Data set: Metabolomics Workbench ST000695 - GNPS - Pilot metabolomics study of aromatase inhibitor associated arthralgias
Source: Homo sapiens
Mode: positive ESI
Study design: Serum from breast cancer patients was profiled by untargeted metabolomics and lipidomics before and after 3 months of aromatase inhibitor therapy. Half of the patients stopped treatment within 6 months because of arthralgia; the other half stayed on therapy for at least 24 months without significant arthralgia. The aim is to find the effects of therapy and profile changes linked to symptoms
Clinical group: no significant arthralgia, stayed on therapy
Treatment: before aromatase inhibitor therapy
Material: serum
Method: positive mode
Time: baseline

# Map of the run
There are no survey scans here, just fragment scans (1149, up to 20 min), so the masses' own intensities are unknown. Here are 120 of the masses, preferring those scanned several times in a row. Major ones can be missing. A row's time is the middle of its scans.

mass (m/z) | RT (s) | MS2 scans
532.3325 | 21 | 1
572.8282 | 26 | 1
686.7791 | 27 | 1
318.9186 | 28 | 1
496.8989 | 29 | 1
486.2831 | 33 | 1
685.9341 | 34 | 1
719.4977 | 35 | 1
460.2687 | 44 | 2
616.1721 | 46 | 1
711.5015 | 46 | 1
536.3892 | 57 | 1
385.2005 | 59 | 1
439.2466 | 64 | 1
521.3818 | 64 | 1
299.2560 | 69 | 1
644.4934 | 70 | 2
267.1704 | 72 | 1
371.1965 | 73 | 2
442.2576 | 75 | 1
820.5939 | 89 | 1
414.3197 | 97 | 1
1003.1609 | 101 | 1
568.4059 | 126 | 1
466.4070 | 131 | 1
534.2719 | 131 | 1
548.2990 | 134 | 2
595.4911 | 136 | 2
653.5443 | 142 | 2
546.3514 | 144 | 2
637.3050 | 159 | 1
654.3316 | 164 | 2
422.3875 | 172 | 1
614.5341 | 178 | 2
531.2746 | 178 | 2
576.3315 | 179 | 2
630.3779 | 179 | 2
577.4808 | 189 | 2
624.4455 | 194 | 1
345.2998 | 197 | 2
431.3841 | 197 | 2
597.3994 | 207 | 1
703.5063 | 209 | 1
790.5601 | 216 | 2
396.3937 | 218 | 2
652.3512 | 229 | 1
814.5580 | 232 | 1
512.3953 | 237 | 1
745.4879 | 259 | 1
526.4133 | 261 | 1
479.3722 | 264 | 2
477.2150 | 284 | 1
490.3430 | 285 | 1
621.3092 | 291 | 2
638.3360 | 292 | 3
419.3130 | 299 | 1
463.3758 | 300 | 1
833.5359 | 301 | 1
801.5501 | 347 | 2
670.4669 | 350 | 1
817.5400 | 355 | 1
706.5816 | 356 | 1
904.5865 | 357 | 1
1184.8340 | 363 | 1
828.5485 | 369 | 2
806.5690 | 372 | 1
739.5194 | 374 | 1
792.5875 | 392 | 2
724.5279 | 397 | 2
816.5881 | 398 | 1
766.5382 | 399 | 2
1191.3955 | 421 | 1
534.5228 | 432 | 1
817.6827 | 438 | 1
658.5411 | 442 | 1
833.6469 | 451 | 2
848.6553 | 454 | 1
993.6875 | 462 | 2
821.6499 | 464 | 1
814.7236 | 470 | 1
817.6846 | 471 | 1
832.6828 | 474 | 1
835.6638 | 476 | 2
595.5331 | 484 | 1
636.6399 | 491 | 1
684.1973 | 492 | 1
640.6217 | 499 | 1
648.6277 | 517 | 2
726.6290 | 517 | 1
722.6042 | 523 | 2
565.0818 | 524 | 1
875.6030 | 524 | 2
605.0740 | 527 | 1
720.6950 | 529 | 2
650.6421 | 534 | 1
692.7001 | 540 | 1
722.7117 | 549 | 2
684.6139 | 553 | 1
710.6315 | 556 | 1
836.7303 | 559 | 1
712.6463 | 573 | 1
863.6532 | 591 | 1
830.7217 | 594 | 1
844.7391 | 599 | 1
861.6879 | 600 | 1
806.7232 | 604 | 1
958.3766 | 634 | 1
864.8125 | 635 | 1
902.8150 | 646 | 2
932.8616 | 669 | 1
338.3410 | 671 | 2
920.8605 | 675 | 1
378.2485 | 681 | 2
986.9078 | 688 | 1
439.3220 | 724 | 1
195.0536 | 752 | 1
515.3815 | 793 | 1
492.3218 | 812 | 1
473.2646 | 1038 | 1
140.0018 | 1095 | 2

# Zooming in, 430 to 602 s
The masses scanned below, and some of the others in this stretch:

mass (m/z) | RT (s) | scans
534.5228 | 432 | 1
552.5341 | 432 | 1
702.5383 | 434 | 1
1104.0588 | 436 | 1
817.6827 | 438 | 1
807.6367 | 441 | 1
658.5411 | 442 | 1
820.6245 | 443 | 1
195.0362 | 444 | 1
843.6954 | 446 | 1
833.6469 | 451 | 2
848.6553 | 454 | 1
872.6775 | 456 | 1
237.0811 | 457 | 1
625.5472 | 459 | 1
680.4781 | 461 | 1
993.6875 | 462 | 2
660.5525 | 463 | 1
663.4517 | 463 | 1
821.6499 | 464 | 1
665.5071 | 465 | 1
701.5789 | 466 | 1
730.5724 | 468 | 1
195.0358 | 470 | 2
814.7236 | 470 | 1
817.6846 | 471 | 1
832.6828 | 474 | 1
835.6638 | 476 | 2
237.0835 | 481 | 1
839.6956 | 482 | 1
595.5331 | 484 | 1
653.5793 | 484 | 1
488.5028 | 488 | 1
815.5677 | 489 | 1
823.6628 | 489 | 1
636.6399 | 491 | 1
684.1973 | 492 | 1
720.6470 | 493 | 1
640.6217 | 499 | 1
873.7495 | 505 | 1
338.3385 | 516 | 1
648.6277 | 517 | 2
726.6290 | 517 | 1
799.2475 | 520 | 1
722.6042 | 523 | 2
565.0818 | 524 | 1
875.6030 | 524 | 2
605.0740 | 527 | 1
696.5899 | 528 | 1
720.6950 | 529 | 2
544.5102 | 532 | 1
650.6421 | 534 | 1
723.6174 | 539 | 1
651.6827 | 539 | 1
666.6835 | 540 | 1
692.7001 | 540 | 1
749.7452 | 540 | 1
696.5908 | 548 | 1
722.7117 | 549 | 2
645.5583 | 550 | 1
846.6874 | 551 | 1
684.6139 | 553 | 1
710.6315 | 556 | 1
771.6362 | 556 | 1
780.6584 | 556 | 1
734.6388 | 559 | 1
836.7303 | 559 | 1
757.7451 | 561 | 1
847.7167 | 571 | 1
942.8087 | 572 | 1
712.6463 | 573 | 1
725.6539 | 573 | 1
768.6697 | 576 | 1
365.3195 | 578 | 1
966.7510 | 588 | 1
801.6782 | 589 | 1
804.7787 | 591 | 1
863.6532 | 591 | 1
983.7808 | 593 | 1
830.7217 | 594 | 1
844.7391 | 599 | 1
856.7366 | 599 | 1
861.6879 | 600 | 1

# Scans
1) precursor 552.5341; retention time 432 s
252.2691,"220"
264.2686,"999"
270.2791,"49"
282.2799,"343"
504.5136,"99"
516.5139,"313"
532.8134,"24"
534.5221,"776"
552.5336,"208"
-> Cer 18:1;O2/17:0, C35H69NO3, [M+H]+; ceramide by its class-specific fragments. Double-bond positions are not determined.
Peaks:
- 552.5336 precursor
- 534.5221 C35H68NO2+ (loss of H2O)
- 516.5139 C35H66NO+ (loss of 2 H2O)
- 504.5136 C34H66NO+ (loss of CH4O2)
- 282.2799 C18H36NO+
- 270.2791 C17H36NO+
- 264.2686 C18H34N+
- 252.2691 C17H34N+

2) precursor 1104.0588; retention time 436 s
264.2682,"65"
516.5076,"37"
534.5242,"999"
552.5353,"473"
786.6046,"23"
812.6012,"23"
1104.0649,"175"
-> Elutes with scan 1, and the two masses fit one molecule, C35H69NO3, as [M+H]+ there and [2M+H]+ here. That would make the ion C70H139N2O6+.

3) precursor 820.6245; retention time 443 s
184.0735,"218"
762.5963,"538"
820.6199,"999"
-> Best ion formula, uncertain: C48H87NO7P+. A better scan would help confirm this. (p = 0.70).
Peaks:
- 820.6199 precursor
- 762.5963 C46H83O6P+•
- 184.0735 C5H15NO4P+

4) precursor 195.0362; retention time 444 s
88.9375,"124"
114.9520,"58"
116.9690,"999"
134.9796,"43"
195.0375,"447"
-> Likely inorganic or metal-containing ion. (p = 0.80)

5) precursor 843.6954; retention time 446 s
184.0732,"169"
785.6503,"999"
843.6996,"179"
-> Probably PC O-40:3, C48H92NO7P, as [M+NH4]+. A better scan would help confirm this. (p = 0.73).
Peaks:
- 843.6996 precursor
- 785.6503 C45H90N2O6P+ (loss of C3H6O)
- 184.0732 C5H15NO4P+

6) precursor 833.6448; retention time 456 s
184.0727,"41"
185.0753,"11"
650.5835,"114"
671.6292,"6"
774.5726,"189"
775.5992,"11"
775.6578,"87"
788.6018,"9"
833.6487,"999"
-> Ion formula C47H91N2NaO6P+; adduct and structure open.

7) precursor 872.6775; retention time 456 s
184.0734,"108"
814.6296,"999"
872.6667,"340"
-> Best ion formula, uncertain: C49H95NO9P+. This ion alone may not settle the call. (p = 0.60).
Peaks:
- 872.6667 precursor
- 814.6296 C46H89NO8P+ (loss of C3H6O)
- 184.0734 C5H15NO4P+

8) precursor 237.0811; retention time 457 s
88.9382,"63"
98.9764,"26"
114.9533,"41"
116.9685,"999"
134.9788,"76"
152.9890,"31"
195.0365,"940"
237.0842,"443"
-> Likely inorganic or metal-containing ion. (p = 0.93)

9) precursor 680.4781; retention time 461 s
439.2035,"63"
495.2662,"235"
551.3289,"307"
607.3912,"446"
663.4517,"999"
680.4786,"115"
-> [M+NH4]+ of C42H63O4P; probably Tris(2,4-di-tert-butylphenyl)phosphate, CC(C)(C)c1ccc(OP(=O)(Oc2ccc(C(C)(C)C)cc2C(C)(C)C)Oc2ccc(C(C)(C)C)cc2C(C)(C)C)c(C(C)(C)C)c1 or a near isomer. (p = 0.78).
Structure candidates for C42H63O4P [M+NH4]+, most likely first:
- Tris(2,4-di-tert-butylphenyl)phosphate, CC(C)(C)c1ccc(OP(=O)(Oc2ccc(C(C)(C)C)cc2C(C)(C)C)Oc2ccc(C(C)(C)C)cc2C(C)(C)C)c(C(C)(C)C)c1 (0.36)
- tris(3,5-ditert-butylphenyl) phosphate, CC(C)(C)c1cc(OP(=O)(Oc2cc(C(C)(C)C)cc(C(C)(C)C)c2)Oc2cc(C(C)(C)C)cc(C(C)(C)C)c2)cc(C(C)(C)C)c1 (0.04)
- other (0.60)
Peaks:
- 680.4786 precursor
- 663.4517 C42H64O4P+ (loss of NH3)
- 607.3912 C38H56O4P+ (loss of C4H11N)
- 551.3289 C34H48O4P+
- 495.2662 C30H40O4P+
- 439.2035 C26H32O4P+

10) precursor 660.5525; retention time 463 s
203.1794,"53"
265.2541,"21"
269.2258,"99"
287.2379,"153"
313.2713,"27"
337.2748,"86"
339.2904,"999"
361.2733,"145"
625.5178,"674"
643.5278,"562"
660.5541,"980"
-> Level 3: DG 18:1_20:4 | C41H70O5 | [M+NH4]+. Chain lengths come from the fragments; sn-positions and double-bond positions are open.
Peaks:
- 660.5541 precursor
- 643.5278 C41H71O5+ (loss of NH3)
- 625.5178 C41H69O4+ (loss of H2O + NH3)
- 361.2733 C23H37O3+
- 339.2904 C21H39O3+
- 337.2748 C21H37O3+
- 287.2379 C20H31O+
- 269.2258 C20H29+
- 203.1794 C15H23+

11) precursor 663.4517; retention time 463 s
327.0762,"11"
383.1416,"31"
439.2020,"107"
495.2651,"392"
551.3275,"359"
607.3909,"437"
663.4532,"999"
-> Elutes with scan 9, and the two masses fit one molecule, C42H63O4P, as [M+NH4]+ there and [M+H]+ here. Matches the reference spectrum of Tris(2,4-di-tert-butylphenyl)phosphate. Formula C42H63O4P, ion [M+H]+, structure CC(C)(C)c1ccc(OP(=O)(Oc2ccc(C(C)(C)C)cc2C(C)(C)C)Oc2ccc(C(C)(C)C)cc2C(C)(C)C)c(C(C)(C)C)c1. Regioisomers cannot be ruled out by MS2.
Peaks:
- 663.4532 precursor
- 607.3909 C38H56O4P+ (loss of C4H8)
- 551.3275 C34H48O4P+
- 495.2651 C30H40O4P+
- 439.2020 C26H32O4P+
- 383.1416 C22H24O4P+

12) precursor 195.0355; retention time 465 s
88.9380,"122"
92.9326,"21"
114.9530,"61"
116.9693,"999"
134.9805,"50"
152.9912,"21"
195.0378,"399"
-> Likely inorganic or metal-containing ion. (p = 0.80)

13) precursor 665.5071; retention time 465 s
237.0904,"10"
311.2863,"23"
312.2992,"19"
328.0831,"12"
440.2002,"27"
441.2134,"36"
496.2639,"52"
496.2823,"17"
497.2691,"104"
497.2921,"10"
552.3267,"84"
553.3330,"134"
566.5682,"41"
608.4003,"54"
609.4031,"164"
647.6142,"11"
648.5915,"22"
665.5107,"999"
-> Appears at about the same time as scan 10, and the two masses fit one molecule, C41H70O5, as [M+NH4]+ there and [M+Na]+ here. That would make the ion C41H70NaO5+.

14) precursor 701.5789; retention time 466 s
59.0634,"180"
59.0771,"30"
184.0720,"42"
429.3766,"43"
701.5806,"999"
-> Best ion formula, uncertain: C43H77N2O5+. This ion alone may not settle the call.

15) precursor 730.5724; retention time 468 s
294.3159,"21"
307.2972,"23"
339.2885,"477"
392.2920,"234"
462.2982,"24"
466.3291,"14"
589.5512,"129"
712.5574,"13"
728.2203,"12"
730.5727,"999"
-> A weak lead: PE O-36:2, C41H80NO7P, [M+H]+. (p = 0.55).
Peaks:
- 730.5727 precursor
- 462.2982 C23H45NO6P+
- 392.2920 C20H43NO4P+
- 339.2885 C21H39O3+
- 294.3159 C20H40N+

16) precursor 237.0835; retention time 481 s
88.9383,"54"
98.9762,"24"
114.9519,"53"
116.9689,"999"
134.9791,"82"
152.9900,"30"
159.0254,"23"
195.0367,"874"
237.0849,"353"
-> Likely inorganic or metal-containing ion. (p = 0.93)

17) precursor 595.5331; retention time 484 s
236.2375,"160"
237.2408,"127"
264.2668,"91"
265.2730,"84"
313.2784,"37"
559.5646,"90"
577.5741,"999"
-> Best ion formula, uncertain: C37H71O5+. Much of the strong signal is not assigned to this ion.

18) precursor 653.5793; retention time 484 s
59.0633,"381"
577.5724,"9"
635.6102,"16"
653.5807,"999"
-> Best ion formula, uncertain: C39H77N2O5+. This ion alone may not settle the call.

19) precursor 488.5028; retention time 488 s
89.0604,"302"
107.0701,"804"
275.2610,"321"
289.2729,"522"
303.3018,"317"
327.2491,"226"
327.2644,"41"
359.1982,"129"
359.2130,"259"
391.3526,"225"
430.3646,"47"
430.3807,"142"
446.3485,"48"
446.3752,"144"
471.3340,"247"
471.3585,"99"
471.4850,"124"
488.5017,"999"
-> Ion formula C30H66NO3+; adduct and structure open. A better scan would help confirm this.

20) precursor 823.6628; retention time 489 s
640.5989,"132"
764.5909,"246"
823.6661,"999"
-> [M+Na]+ of SM 41:1;O2, C46H93N2O6P. (p = 0.95).
Peaks:
- 823.6661 precursor
- 764.5909 C43H84NNaO6P+ (loss of C3H9N)

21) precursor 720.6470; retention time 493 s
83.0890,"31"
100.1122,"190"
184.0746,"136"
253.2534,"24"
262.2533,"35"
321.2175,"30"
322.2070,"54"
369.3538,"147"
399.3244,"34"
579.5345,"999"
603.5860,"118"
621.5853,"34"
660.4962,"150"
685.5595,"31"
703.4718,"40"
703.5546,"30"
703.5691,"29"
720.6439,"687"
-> Best ion formula, uncertain: C45H86NO5+. A better scan would help confirm this. (p = 0.76).
Structure candidates for C45H85NO5 [M+H]+, most likely first:
- CCCCCCCCC=CCCCCCCCC(=O)OCC(COCCN(CC)CC)OC(=O)CCCCCCCC=CCCCCCCCC (0.18)
- other (0.82)
Peaks:
- 720.6439 precursor
- 603.5860 C44H75+
- 579.5345 C37H71O4+
- 369.3538 C27H45+
- 100.1122 C6H14N+

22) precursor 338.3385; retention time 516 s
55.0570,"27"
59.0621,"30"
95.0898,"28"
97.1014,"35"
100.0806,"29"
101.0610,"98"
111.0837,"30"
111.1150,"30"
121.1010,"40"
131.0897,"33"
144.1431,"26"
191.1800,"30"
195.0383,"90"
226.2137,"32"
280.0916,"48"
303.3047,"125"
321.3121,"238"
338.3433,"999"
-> Ion formula C22H44NO+; adduct and structure open. A better scan would help confirm this.

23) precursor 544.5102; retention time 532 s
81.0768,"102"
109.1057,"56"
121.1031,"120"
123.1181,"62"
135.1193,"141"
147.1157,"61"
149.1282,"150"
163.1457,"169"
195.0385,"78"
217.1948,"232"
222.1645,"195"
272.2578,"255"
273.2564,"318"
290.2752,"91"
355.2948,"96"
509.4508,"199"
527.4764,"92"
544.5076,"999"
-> Small ions: 149.1282 C6H17N2O2+, 123.1181 C9H15+. Candidate ion formulas, none certain: C36H66NO2+, score 0.19.

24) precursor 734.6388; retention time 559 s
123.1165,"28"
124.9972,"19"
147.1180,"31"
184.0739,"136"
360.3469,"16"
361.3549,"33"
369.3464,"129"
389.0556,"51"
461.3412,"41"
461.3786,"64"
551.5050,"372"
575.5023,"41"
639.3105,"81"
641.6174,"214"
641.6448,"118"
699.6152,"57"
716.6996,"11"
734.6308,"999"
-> Small ions: 147.1180 C11H15+, 123.1165 C9H15+.

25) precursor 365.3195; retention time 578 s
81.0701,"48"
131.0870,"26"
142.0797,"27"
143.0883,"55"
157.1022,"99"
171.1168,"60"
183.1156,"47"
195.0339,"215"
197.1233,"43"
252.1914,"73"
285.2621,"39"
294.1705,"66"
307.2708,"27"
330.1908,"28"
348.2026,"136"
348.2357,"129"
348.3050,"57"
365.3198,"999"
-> Small ions: 171.1168 C13H15+, 157.1022 C12H13+, 131.0870 C10H11+, 81.0701 C6H9+.

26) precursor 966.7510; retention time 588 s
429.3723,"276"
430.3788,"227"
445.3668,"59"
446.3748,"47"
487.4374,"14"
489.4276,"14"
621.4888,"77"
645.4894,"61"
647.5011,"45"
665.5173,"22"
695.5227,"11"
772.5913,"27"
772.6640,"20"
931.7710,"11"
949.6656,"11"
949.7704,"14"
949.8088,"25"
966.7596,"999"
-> [M+NH4]+ of TG 60:13, C63H96O6 (rule-based lipid annotation). Sum composition; the individual chains are not resolved.
Peaks:
- 966.7596 precursor
- 772.6640 C52H86NO3+
- 772.5913 C50H78NO5+
- 695.5227 C44H71O6+
- 665.5173 C43H69O5+
- 647.5011 C43H67O4+
- 645.4894 C43H65O4+
- 621.4888 C41H65O4+
- 487.4374 C29H59O5+
- 446.3748 C29H50O3+•
- 445.3668 C29H49O3+
- 430.3788 C29H50O2+•
- 429.3723 C29H49O2+

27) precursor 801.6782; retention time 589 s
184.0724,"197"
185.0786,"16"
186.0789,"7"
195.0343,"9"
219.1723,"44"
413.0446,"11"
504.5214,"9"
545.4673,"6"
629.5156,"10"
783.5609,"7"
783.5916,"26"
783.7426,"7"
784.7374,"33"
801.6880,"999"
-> sphingomyelin; SM 41:1;O2; C46H93N2O6P; [M+H]+.
Peaks:
- 801.6880 precursor
- 219.1723 C10H23N2O3+
- 184.0724 C5H15NO4P+

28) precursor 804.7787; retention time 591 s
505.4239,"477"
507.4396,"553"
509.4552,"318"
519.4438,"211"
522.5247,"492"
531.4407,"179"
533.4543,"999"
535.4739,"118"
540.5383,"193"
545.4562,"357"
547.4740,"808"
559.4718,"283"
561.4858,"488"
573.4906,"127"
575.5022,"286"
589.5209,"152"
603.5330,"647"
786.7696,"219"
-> Best ion formula, uncertain: C52H102NO4+.

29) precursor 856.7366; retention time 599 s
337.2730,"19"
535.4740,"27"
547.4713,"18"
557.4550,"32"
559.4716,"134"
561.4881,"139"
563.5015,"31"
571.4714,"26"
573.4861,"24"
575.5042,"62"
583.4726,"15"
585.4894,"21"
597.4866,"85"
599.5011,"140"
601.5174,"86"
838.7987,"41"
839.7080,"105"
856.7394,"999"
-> triacylglycerol; TG 51:5; C54H94O6; [M+NH4]+. Sum composition; the individual chains are not resolved.
Peaks:
- 856.7394 precursor
- 601.5174 C39H69O4+
- 599.5011 C39H67O4+
- 597.4866 C39H65O4+
- 585.4894 C38H65O4+
- 583.4726 C38H63O4+
- 575.5042 C37H67O4+
- 573.4861 C37H65O4+
- 571.4714 C37H63O4+
- 563.5015 C36H67O4+
- 561.4881 C36H65O4+
- 559.4716 C36H63O4+
- 557.4550 C36H61O4+
- 547.4713 C35H63O4+
- 535.4740 C34H63O4+
- 337.2730 C21H37O3+

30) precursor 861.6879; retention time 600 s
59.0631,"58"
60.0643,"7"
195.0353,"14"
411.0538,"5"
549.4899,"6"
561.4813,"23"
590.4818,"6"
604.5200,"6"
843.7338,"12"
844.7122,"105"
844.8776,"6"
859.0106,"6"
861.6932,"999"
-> Elutes with scan 29, and together they fit one molecule, C54H94O6, as [M+NH4]+ there and [M+Na]+ here. That would make the ion C54H94NaO6+.

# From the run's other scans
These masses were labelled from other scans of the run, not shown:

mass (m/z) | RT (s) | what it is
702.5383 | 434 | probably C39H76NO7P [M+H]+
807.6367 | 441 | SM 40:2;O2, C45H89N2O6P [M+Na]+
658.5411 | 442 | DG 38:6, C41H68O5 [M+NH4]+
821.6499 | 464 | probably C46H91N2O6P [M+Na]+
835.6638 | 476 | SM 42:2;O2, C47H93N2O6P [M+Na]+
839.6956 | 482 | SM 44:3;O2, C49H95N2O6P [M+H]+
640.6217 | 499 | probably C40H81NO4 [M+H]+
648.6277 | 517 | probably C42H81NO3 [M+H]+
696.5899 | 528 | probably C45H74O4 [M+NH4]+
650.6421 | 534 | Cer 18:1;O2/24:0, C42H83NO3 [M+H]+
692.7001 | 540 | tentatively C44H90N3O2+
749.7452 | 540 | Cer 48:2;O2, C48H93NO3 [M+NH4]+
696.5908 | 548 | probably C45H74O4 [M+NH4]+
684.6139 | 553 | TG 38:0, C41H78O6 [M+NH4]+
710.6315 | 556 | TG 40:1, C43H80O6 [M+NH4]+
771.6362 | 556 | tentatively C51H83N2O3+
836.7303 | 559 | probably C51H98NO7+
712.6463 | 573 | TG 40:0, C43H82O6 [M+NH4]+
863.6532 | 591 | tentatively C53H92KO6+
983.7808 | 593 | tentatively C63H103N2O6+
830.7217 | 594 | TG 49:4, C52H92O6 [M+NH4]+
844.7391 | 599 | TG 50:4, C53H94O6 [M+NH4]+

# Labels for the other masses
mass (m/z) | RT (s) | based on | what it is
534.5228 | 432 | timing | probably [M+H-H2O]+ of the molecule that gives 552.5341 (Cer 18:1;O2/17:0)
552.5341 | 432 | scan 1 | Cer 18:1;O2/17:0, C35H69NO3 [M+H]+
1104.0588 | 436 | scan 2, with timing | probably [2M+H]+ of the molecule that gives 552.5341 (Cer 18:1;O2/17:0)
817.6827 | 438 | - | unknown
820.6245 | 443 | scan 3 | tentatively C48H87NO7P+
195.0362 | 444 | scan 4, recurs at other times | probably an inorganic or metal-containing ion (perhaps background, or a peak's tail)
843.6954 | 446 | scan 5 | likely PC O-40:3, C48H92NO7P [M+NH4]+
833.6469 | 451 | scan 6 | probably C47H91N2NaO6P+
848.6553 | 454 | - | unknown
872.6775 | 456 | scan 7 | tentatively C49H95NO9P+
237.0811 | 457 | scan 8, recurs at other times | probably an inorganic or metal-containing ion (perhaps background, or a peak's tail)
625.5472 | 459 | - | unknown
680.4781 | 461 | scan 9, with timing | probably [M+NH4]+ of the molecule that gives 663.4517 (putatively Tris(2,4-di-tert-butylphenyl)phosphate), usually a lab contaminant
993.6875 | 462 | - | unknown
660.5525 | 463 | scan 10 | DG 18:1_20:4, C41H70O5 [M+NH4]+
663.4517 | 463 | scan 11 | putatively Tris(2,4-di-tert-butylphenyl)phosphate, C42H63O4P [M+H]+, usually a lab contaminant
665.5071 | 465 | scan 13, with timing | probably [M+Na]+ of the molecule that gives 660.5525 (DG 18:1_20:4)
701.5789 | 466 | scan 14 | tentatively C43H77N2O5+
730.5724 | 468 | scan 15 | tentatively PE O-36:2, C41H80NO7P [M+H]+
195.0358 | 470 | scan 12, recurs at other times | probably an inorganic or metal-containing ion (perhaps background, or a peak's tail)
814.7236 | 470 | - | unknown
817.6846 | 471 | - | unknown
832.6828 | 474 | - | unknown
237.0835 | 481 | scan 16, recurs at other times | probably an inorganic or metal-containing ion (perhaps background, or a peak's tail)
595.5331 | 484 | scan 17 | tentatively C37H71O5+ (the spectrum may be mixed)
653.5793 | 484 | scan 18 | tentatively C39H77N2O5+
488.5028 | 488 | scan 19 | probably C30H66NO3+
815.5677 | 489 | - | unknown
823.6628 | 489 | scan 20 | SM 41:1;O2, C46H93N2O6P [M+Na]+
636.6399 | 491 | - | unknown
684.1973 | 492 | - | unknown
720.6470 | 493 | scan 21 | tentatively C45H86NO5+
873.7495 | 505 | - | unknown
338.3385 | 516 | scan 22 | probably C22H44NO+
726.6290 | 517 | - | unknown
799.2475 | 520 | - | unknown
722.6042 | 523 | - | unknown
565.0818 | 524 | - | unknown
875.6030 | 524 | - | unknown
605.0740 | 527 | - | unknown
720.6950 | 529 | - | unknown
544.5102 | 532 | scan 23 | unknown
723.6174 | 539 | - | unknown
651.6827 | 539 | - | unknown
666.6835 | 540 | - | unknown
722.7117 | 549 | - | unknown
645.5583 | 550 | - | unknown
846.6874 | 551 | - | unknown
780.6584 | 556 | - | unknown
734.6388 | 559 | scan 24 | unknown
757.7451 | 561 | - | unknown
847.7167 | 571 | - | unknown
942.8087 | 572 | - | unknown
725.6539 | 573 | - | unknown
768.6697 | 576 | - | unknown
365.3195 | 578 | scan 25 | unknown
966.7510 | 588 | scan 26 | TG 60:13, C63H96O6 [M+NH4]+
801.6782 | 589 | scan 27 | SM 41:1;O2, C46H93N2O6P [M+H]+
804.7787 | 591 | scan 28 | tentatively C52H102NO4+
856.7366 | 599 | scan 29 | TG 51:5, C54H94O6 [M+NH4]+
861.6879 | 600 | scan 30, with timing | probably [M+Na]+ of the molecule that gives 856.7366 (TG 51:5)

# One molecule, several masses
- At 432 s, 3 masses probably come from one molecule, Cer 18:1;O2/17:0 (C35H69NO3): 552.5341 [M+H]+, 534.5228 [M+H-H2O]+ and 1104.0588 [2M+H]+.
- At 463 s, 2 masses probably come from one molecule, DG 18:1_20:4 (C41H70O5): 660.5525 [M+NH4]+ and 665.5071 [M+Na]+.
- At 463 s, 2 masses probably come from one molecule, putatively Tris(2,4-di-tert-butylphenyl)phosphate (C42H63O4P), usually a lab contaminant: 663.4517 [M+H]+ and 680.4781 [M+NH4]+.
- At 599 s, 2 masses probably come from one molecule, TG 51:5 (C54H94O6): 856.7366 [M+NH4]+ and 861.6879 [M+Na]+.